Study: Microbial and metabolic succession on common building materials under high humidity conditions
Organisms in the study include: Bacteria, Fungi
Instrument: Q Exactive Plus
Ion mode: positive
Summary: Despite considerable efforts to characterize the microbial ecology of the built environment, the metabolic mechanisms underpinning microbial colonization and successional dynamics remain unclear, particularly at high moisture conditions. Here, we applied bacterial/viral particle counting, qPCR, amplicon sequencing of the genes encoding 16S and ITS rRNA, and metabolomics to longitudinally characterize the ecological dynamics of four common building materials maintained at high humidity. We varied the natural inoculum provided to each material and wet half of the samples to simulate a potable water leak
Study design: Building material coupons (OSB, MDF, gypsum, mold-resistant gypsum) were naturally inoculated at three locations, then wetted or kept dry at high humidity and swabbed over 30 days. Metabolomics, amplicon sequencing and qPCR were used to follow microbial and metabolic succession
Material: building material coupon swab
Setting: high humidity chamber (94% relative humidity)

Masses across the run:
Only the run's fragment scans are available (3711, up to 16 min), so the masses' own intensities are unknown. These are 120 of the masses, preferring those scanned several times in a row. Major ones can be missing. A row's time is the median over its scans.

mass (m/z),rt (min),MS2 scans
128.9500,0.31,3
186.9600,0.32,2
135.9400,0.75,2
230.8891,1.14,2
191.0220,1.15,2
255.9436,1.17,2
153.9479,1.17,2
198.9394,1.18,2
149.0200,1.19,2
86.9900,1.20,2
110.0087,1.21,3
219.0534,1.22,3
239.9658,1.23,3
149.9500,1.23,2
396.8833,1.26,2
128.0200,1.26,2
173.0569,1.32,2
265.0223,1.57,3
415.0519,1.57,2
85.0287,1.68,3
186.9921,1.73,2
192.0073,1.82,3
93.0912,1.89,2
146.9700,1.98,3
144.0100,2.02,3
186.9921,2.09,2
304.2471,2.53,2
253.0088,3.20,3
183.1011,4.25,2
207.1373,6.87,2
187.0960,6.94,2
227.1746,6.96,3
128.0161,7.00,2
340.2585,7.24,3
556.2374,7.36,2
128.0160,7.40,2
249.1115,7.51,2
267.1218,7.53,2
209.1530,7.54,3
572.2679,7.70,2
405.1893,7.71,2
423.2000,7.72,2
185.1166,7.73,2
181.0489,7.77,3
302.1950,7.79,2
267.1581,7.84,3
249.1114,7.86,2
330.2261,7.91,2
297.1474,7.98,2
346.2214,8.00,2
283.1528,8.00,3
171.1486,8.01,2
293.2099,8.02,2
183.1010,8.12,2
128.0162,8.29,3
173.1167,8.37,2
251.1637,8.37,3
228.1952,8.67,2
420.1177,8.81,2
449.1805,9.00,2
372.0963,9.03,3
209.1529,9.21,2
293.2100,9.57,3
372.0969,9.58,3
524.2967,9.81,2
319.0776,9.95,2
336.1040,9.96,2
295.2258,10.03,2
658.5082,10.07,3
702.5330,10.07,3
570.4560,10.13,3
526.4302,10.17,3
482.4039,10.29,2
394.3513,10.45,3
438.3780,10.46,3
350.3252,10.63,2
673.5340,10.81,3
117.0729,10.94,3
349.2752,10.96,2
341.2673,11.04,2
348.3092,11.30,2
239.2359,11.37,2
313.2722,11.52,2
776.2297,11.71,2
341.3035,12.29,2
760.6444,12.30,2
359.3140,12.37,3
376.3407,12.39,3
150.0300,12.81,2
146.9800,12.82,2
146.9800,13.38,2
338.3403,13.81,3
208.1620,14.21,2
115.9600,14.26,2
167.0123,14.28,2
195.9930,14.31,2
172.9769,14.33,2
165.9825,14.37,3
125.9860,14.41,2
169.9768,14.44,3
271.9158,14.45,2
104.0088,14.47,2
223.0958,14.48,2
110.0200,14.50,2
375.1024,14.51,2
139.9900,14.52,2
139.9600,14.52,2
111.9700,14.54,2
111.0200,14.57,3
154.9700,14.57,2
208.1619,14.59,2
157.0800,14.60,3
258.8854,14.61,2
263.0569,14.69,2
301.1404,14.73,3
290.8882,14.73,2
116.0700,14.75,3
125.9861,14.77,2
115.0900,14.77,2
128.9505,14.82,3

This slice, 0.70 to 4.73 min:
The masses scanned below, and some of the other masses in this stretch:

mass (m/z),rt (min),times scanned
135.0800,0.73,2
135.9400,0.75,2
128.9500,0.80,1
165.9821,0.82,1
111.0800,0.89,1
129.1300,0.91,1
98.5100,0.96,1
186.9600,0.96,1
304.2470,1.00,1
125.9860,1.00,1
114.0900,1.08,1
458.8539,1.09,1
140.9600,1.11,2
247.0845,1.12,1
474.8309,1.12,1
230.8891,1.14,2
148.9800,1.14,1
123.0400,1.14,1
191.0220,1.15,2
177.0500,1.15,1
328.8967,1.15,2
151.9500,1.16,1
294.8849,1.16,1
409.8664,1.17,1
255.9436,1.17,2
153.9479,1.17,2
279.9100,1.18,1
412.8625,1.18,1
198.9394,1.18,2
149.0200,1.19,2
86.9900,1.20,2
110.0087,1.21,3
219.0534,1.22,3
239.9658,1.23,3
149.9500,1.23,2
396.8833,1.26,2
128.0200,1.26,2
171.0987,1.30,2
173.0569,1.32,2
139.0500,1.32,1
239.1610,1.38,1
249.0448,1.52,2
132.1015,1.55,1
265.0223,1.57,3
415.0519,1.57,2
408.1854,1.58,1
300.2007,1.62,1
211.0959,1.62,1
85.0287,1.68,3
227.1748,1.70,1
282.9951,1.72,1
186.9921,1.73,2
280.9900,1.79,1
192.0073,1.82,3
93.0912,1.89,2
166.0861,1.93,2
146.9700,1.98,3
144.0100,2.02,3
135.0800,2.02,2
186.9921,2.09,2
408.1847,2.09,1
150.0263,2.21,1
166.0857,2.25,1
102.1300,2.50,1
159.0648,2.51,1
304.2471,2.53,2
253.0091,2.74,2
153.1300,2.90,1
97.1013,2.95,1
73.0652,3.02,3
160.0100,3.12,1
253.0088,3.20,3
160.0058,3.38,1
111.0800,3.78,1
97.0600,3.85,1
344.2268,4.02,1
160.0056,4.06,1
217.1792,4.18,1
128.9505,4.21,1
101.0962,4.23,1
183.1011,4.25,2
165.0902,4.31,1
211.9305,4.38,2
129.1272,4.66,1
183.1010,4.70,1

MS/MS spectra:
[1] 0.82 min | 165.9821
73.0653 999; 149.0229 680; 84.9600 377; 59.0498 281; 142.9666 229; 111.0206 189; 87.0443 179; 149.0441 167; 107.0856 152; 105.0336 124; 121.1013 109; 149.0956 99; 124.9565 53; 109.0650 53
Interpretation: Likely inorganic or metal-containing ion.

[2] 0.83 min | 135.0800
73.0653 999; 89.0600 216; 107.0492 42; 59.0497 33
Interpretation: Ion formula C9H11O+; adduct and structure open.

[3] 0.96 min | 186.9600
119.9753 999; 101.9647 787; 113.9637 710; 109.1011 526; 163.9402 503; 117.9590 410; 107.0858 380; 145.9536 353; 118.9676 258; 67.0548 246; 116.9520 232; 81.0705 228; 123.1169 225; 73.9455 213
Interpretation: Likely inorganic or metal-containing ion.

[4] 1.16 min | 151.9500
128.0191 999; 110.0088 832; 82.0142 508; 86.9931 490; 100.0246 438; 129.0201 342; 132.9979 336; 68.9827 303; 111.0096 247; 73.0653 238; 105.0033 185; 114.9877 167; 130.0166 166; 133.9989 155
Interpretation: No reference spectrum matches. Formula: undetermined.

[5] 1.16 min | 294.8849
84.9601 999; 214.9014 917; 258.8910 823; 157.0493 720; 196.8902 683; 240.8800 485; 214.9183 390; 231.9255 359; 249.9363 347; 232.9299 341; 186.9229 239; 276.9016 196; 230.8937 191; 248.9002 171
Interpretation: Likely inorganic or metal-containing ion.

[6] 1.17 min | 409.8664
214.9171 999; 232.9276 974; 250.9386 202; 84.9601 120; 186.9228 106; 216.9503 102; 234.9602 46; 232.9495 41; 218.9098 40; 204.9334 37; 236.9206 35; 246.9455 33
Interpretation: Likely inorganic or metal-containing ion.

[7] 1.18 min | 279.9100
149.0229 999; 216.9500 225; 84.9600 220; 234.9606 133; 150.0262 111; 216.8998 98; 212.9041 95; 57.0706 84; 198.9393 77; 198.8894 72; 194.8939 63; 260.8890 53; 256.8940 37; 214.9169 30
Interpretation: Likely inorganic or metal-containing ion.

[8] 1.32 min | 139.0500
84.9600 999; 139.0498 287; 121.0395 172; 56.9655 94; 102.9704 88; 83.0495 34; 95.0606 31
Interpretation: Ion formula C6H7N2O2+; adduct and structure open. Some main peaks are unassigned, so the spectrum may be mixed.

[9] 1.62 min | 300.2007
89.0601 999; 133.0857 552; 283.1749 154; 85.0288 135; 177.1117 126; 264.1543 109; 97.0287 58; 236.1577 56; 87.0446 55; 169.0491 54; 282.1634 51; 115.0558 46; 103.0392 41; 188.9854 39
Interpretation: Likely Hexaethylene glycol, OCCOCCOCCOCCOCCOCCO (C12H26O7, [M+NH4]+). Class: Organooxygen compounds.
Peak assignments: 85.0288 = C4H5O2+ | 87.0446 = C4H7O2+ | 89.0601 = C4H9O2+ from *CCOCCO | 97.0287 = C5H5O2+ | 103.0392 = C4H7O3+ | 133.0857 = C6H13O3+ from *CCOCCOCCO | 283.1749 = C12H27O7+ (loss of NH3)
Chance of each structure for C12H26O7 [M+NH4]+: Hexaethylene glycol, OCCOCCOCCOCCOCCOCCO 87% | other 13%

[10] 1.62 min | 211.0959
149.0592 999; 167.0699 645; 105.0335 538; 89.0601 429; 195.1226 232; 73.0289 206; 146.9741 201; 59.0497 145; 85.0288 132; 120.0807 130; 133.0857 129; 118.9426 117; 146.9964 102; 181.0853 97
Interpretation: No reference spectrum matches. Formula candidates: C11H15O4+ 0.73. The first would be C11H14O4 as [M+H]+. Under C11H15O4+: assigned ions: 181.0853 C10H13O3+, 167.0699 C9H11O3+, 149.0592 C9H9O2+, 105.0335 C7H5O+, 89.0601 C4H9O2+, 85.0288 C4H5O2+, 73.0289 C3H5O2+, 59.0497 C3H7O+.

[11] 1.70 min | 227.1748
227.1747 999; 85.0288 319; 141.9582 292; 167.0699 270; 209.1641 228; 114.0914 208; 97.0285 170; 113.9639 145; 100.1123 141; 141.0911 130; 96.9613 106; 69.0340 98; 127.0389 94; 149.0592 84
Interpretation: The ion at 114.0914 would be the monomer if this is a proton-bound dimer. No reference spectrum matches. Formula: undetermined. Neutral losses: H2O to 209.1641. Fragments with one fitting formula: 141.0911 C8H13O2+, 114.0914 C6H12NO+, 100.1123 C6H14N+, 97.0285 C5H5O2+, 85.0288 C4H5O2+, 69.0340 C4H5O+.

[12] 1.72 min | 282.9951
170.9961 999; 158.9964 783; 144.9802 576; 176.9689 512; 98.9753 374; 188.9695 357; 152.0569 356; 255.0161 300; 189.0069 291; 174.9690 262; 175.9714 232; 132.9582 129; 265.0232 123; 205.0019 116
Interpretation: Likely calcium adduct ion: CaC5H8N4O6Na+.

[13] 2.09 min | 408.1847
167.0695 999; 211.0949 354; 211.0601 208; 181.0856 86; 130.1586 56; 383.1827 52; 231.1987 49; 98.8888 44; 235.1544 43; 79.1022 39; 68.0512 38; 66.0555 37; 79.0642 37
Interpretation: [M+NH4]+ of C17H26O10; a weak lead is COc1cc(CC(O)CO)cc(OC)c1OC1OC(CO)C(O)C(O)C1O or something close to it.
Peak assignments: 167.0695 = C9H11O3+ | 181.0856 = C10H13O3+ | 211.0601 = C10H11O5+ | 235.1544 = C11H23O5+
Chance of each structure for C17H26O10 [M+NH4]+: COc1cc(CC(O)CO)cc(OC)c1OC1OC(CO)C(O)C(O)C1O 30% | Todatriol glucoside, COc1cc(CC(O)COC2OC(CO)C(O)C(O)C2O)cc(O)c1OC 10% | COc1cc(CC(O)COC2OC(CO)C(O)C(O)C2O)cc(OC)c1O 6% | other 54%

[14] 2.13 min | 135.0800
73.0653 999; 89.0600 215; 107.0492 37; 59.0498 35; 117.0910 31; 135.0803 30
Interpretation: Ion formula C9H11O+; adduct and structure open.

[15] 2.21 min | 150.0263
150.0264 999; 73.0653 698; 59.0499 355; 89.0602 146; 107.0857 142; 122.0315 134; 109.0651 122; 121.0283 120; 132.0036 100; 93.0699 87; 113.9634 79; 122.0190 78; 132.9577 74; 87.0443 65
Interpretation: Ion formula C8H5O3+; adduct and structure open. What was isolated is the M+1 isotope of that ion.

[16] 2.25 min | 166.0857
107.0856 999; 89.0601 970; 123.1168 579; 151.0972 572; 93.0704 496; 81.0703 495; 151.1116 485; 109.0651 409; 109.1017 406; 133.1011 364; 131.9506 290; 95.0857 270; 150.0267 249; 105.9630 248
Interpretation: Ion formula C9H12NO2+; adduct and structure open.
Peak assignments: 81.0703 = C6H9+ (loss of C3H3NO2) | 93.0704 = C7H9+ (loss of C2H3NO2) | 95.0857 = C7H11+ (loss of C2HNO2) | 107.0856 = C8H11+ (loss of CHNO2) | 109.0651 = C7H9O+ (loss of C2H3NO)

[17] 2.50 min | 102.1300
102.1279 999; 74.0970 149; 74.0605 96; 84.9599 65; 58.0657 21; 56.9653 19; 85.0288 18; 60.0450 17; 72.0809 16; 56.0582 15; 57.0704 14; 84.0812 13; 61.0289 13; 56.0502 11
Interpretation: Likely formula C6H15N ([M+H]+, ion C6H16N+).

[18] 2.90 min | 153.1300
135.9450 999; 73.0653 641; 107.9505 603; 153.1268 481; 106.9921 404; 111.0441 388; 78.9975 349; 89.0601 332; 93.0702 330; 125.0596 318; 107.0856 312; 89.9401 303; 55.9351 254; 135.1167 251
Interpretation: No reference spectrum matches. Formula: undetermined.

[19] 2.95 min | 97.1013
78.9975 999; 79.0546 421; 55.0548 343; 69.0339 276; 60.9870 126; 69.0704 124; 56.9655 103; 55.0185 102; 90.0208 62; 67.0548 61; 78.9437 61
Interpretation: Tentative composition C7H13+. The call may need more than this one scan.

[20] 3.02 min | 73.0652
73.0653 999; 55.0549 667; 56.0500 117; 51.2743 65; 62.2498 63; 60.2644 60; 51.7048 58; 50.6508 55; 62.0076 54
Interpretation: Ion formula C4H9O+; adduct and structure open.
Peak assignments: 55.0549 = C4H7+ (loss of H2O) | 73.0653 = C4H9O+ precursor
Chance of each structure for C4H8O [M+H]+: 2-methylpropanal, CC(C)C=O 8% | Butanone, CCC(C)=O 8% | Butanal, CCCC=O 3% | other 81%

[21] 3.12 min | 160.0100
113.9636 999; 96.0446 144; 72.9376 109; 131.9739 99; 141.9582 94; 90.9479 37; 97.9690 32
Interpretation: Likely inorganic or metal-containing ion.

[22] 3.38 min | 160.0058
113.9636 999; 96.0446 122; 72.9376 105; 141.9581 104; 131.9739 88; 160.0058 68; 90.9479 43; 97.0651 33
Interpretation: Likely formula C5H5NO3S ([M+H]+, ion C5H6NO3S+).
Peak assignments: 96.0446 = C5H6NO+ (loss of O2S) | 113.9636 = C3NO2S+ (loss of C2H6O) | 160.0058 = C5H6NO3S+ precursor
Chance of each structure for C5H5NO3S [M+H]+: pyridine-2-sulfonic acid, O=S(=O)(O)c1ccccn1 34% | other 66%

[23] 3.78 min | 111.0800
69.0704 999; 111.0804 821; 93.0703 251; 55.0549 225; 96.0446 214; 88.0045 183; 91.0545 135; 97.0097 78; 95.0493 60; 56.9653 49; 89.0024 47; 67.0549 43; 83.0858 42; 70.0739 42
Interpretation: Likely formula C7H10O ([M+H]+, ion C7H11O+).
Peak assignments: 55.0549 = C4H7+ (loss of C3H4O) | 67.0549 = C5H7+ (loss of C2H4O) | 69.0704 = C5H9+ (loss of C2H2O) | 83.0858 = C6H11+ (loss of CO) | 93.0703 = C7H9+ (loss of H2O) | 95.0493 = C6H7O+ (loss of CH4) | 111.0804 = C7H11O+ precursor
Chance of each structure for C7H10O [M+H]+: hepta-3,5-dien-2-one, CC=CC=CC(C)=O 12% | 4-methylhexa-3,5-dien-2-one, C=CC(C)=CC(C)=O 6% | other 82%

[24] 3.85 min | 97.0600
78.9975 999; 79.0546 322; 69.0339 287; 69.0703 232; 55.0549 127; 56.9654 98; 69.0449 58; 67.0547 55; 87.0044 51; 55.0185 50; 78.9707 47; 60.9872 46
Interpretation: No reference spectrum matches. Formula: undetermined.

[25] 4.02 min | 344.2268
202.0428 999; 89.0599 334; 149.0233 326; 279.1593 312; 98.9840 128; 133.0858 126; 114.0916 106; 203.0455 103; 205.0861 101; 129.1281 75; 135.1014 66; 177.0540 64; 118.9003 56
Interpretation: Tentative composition C14H34NO8+. Some main peaks are unassigned, so the spectrum may be mixed.

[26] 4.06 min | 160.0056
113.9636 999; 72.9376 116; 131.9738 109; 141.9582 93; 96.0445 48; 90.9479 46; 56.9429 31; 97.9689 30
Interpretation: Likely formula C5H5NO3S ([M+H]+, ion C5H6NO3S+).
Peak assignments: 96.0445 = C5H6NO+ (loss of O2S) | 113.9636 = C3NO2S+ (loss of C2H6O)
Chance of each structure for C5H5NO3S [M+H]+: pyridine-2-sulfonic acid, O=S(=O)(O)c1ccccn1 34% | other 66%

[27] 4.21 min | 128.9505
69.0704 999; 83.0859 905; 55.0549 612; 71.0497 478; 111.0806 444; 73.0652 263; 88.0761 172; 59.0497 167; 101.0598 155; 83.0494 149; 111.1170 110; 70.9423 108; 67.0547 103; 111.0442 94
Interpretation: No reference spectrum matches. Formula: undetermined.

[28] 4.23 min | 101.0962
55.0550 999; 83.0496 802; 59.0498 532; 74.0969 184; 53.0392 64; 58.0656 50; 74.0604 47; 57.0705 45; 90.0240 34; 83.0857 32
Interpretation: Likely formula C6H12O ([M+H]+, ion C6H13O+).
Peak assignments: 53.0392 = C4H5+ | 55.0550 = C4H7+ (loss of C2H6O) | 57.0705 = C4H9+ (loss of C2H4O) | 59.0498 = C3H7O+ (loss of C3H6)
Chance of each structure for C6H12O [M+H]+: 3-Hexen-1-ol, CCC=CCCO 27% | 1-hexen-3-ol, C=CC(O)CCC 7% | Methyl isobutyl ketone, CC(=O)CC(C)C 6% | 3-Methyl-1-penten-3-ol, C=CC(C)(O)CC 5% | other 55%

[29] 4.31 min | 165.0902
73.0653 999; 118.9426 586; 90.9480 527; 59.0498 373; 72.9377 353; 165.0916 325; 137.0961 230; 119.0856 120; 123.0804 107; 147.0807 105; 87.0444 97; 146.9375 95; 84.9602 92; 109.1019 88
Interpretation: Likely formula C10H12O2 ([M+H]+, ion C10H13O2+).
Peak assignments: 59.0498 = C3H7O+ | 73.0653 = C4H9O+ (loss of C6H4O) | 87.0444 = C4H7O2+ (loss of C6H6) | 109.1019 = C8H13+ (loss of C2O2) | 119.0856 = C9H11+ (loss of CH2O2) | 123.0804 = C8H11O+ (loss of C2H2O) | 137.0961 = C9H13O+ (loss of CO) | 147.0807 = C10H11O+ (loss of H2O) | 165.0916 = C10H13O2+ precursor
Chance of each structure for C10H12O2 [M+H]+: CC1=C2CCC(C)C=C2OC1=O 36% | 3,3-dimethyl-6,6a-dihydro-1H-pentalene-2,5-dione, CC1(C)C(=O)CC2CC(=O)C=C21 4% | other 60%

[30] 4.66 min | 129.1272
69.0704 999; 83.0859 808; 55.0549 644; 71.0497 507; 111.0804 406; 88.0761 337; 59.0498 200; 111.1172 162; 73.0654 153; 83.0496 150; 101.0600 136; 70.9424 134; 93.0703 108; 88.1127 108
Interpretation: Likely formula C8H16O ([M+H]+, ion C8H17O+).
Peak assignments: 55.0549 = C4H7+ (loss of C4H10O) | 59.0498 = C3H7O+ (loss of C5H10) | 69.0704 = C5H9+ (loss of C3H8O) | 71.0497 = C4H7O+ (loss of C4H10) | 73.0654 = C4H9O+ (loss of C4H8) | 83.0859 = C6H11+ (loss of C2H6O) | 111.1172 = C8H15+ (loss of H2O)
Chance of each structure for C8H16O [M+H]+: 1-Octen-3-ol, C=CC(O)CCCCC 10% | 3,4-dimethylhexanal, CCC(C)C(C)CC=O 3% | other 87%

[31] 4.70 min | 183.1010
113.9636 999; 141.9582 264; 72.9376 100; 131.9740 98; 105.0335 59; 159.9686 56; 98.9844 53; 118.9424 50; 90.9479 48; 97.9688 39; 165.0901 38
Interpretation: Likely inorganic or metal-containing ion.

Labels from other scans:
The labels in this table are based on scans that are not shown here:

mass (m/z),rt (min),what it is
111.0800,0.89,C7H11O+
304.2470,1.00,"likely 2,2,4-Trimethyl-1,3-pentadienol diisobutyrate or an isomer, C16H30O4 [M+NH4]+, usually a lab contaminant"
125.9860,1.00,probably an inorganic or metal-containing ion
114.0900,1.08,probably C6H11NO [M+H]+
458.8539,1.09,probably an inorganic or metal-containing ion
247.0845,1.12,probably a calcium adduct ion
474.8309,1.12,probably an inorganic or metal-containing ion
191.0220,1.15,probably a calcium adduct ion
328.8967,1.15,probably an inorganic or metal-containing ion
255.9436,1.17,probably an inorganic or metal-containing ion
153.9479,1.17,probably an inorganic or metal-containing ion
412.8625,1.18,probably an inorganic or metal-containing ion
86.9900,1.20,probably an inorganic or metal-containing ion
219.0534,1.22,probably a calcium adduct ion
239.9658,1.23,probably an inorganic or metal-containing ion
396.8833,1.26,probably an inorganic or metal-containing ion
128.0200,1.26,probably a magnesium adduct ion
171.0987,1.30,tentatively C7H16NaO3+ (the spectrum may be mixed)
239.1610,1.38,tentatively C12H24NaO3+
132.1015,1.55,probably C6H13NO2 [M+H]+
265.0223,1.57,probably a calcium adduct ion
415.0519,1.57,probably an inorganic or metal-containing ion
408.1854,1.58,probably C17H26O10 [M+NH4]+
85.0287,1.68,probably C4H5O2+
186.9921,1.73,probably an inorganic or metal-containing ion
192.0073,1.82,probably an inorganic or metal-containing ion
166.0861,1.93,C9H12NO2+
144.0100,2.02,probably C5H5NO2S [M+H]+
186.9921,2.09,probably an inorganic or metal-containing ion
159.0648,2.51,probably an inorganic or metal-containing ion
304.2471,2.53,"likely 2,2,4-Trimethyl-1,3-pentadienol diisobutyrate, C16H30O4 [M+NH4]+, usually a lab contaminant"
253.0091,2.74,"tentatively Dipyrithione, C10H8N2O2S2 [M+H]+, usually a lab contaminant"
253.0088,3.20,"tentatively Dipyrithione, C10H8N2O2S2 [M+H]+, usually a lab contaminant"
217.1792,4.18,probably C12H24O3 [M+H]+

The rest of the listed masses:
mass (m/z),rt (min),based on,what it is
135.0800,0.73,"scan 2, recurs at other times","probably C9H11O+ (perhaps background, or a peak's tail)"
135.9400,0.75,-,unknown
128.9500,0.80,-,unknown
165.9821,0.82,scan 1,probably an inorganic or metal-containing ion
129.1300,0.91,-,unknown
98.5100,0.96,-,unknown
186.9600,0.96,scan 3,probably an inorganic or metal-containing ion
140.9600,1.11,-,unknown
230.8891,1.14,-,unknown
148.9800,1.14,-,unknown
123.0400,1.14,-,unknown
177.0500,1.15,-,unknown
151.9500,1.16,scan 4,unknown
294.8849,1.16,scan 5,probably an inorganic or metal-containing ion
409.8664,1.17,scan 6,probably an inorganic or metal-containing ion
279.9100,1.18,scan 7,probably an inorganic or metal-containing ion
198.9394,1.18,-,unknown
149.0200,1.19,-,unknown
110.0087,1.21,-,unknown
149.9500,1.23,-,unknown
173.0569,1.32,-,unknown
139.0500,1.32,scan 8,probably C6H7N2O2+ (the spectrum may be mixed)
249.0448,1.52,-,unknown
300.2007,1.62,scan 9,"likely Hexaethylene glycol, C12H26O7 [M+NH4]+, usually a lab contaminant"
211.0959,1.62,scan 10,unknown
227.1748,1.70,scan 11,unknown
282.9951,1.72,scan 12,probably a calcium adduct ion
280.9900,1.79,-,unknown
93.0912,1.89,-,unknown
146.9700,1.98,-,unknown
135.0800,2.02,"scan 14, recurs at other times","probably C9H11O+ (perhaps background, or a peak's tail)"
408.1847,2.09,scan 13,"tentatively COc1cc(CC(O)CO)cc(OC)c1OC1OC(CO)C(O)C(O)C1O or an isomer, C17H26O10 [M+NH4]+"
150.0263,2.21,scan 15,perhaps an isotope peak of C8H5O3+
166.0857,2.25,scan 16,C9H12NO2+
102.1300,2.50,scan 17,probably C6H15N [M+H]+
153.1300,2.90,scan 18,unknown
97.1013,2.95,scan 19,tentatively C7H13+
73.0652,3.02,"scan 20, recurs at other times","C4H9O+ (perhaps background, or a peak's tail)"
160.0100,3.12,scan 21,probably an inorganic or metal-containing ion
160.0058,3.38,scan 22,probably C5H5NO3S [M+H]+
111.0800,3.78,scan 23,probably C7H10O [M+H]+
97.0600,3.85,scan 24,unknown
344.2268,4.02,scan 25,tentatively C14H34NO8+ (the spectrum may be mixed)
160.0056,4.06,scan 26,probably C5H5NO3S [M+H]+
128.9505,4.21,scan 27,unknown
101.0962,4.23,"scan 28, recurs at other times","probably C6H12O [M+H]+ (perhaps background, or a peak's tail)"
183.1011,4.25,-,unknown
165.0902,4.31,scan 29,probably C10H12O2 [M+H]+
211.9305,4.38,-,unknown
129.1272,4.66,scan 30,probably C8H16O [M+H]+
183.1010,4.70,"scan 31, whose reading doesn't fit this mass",unknown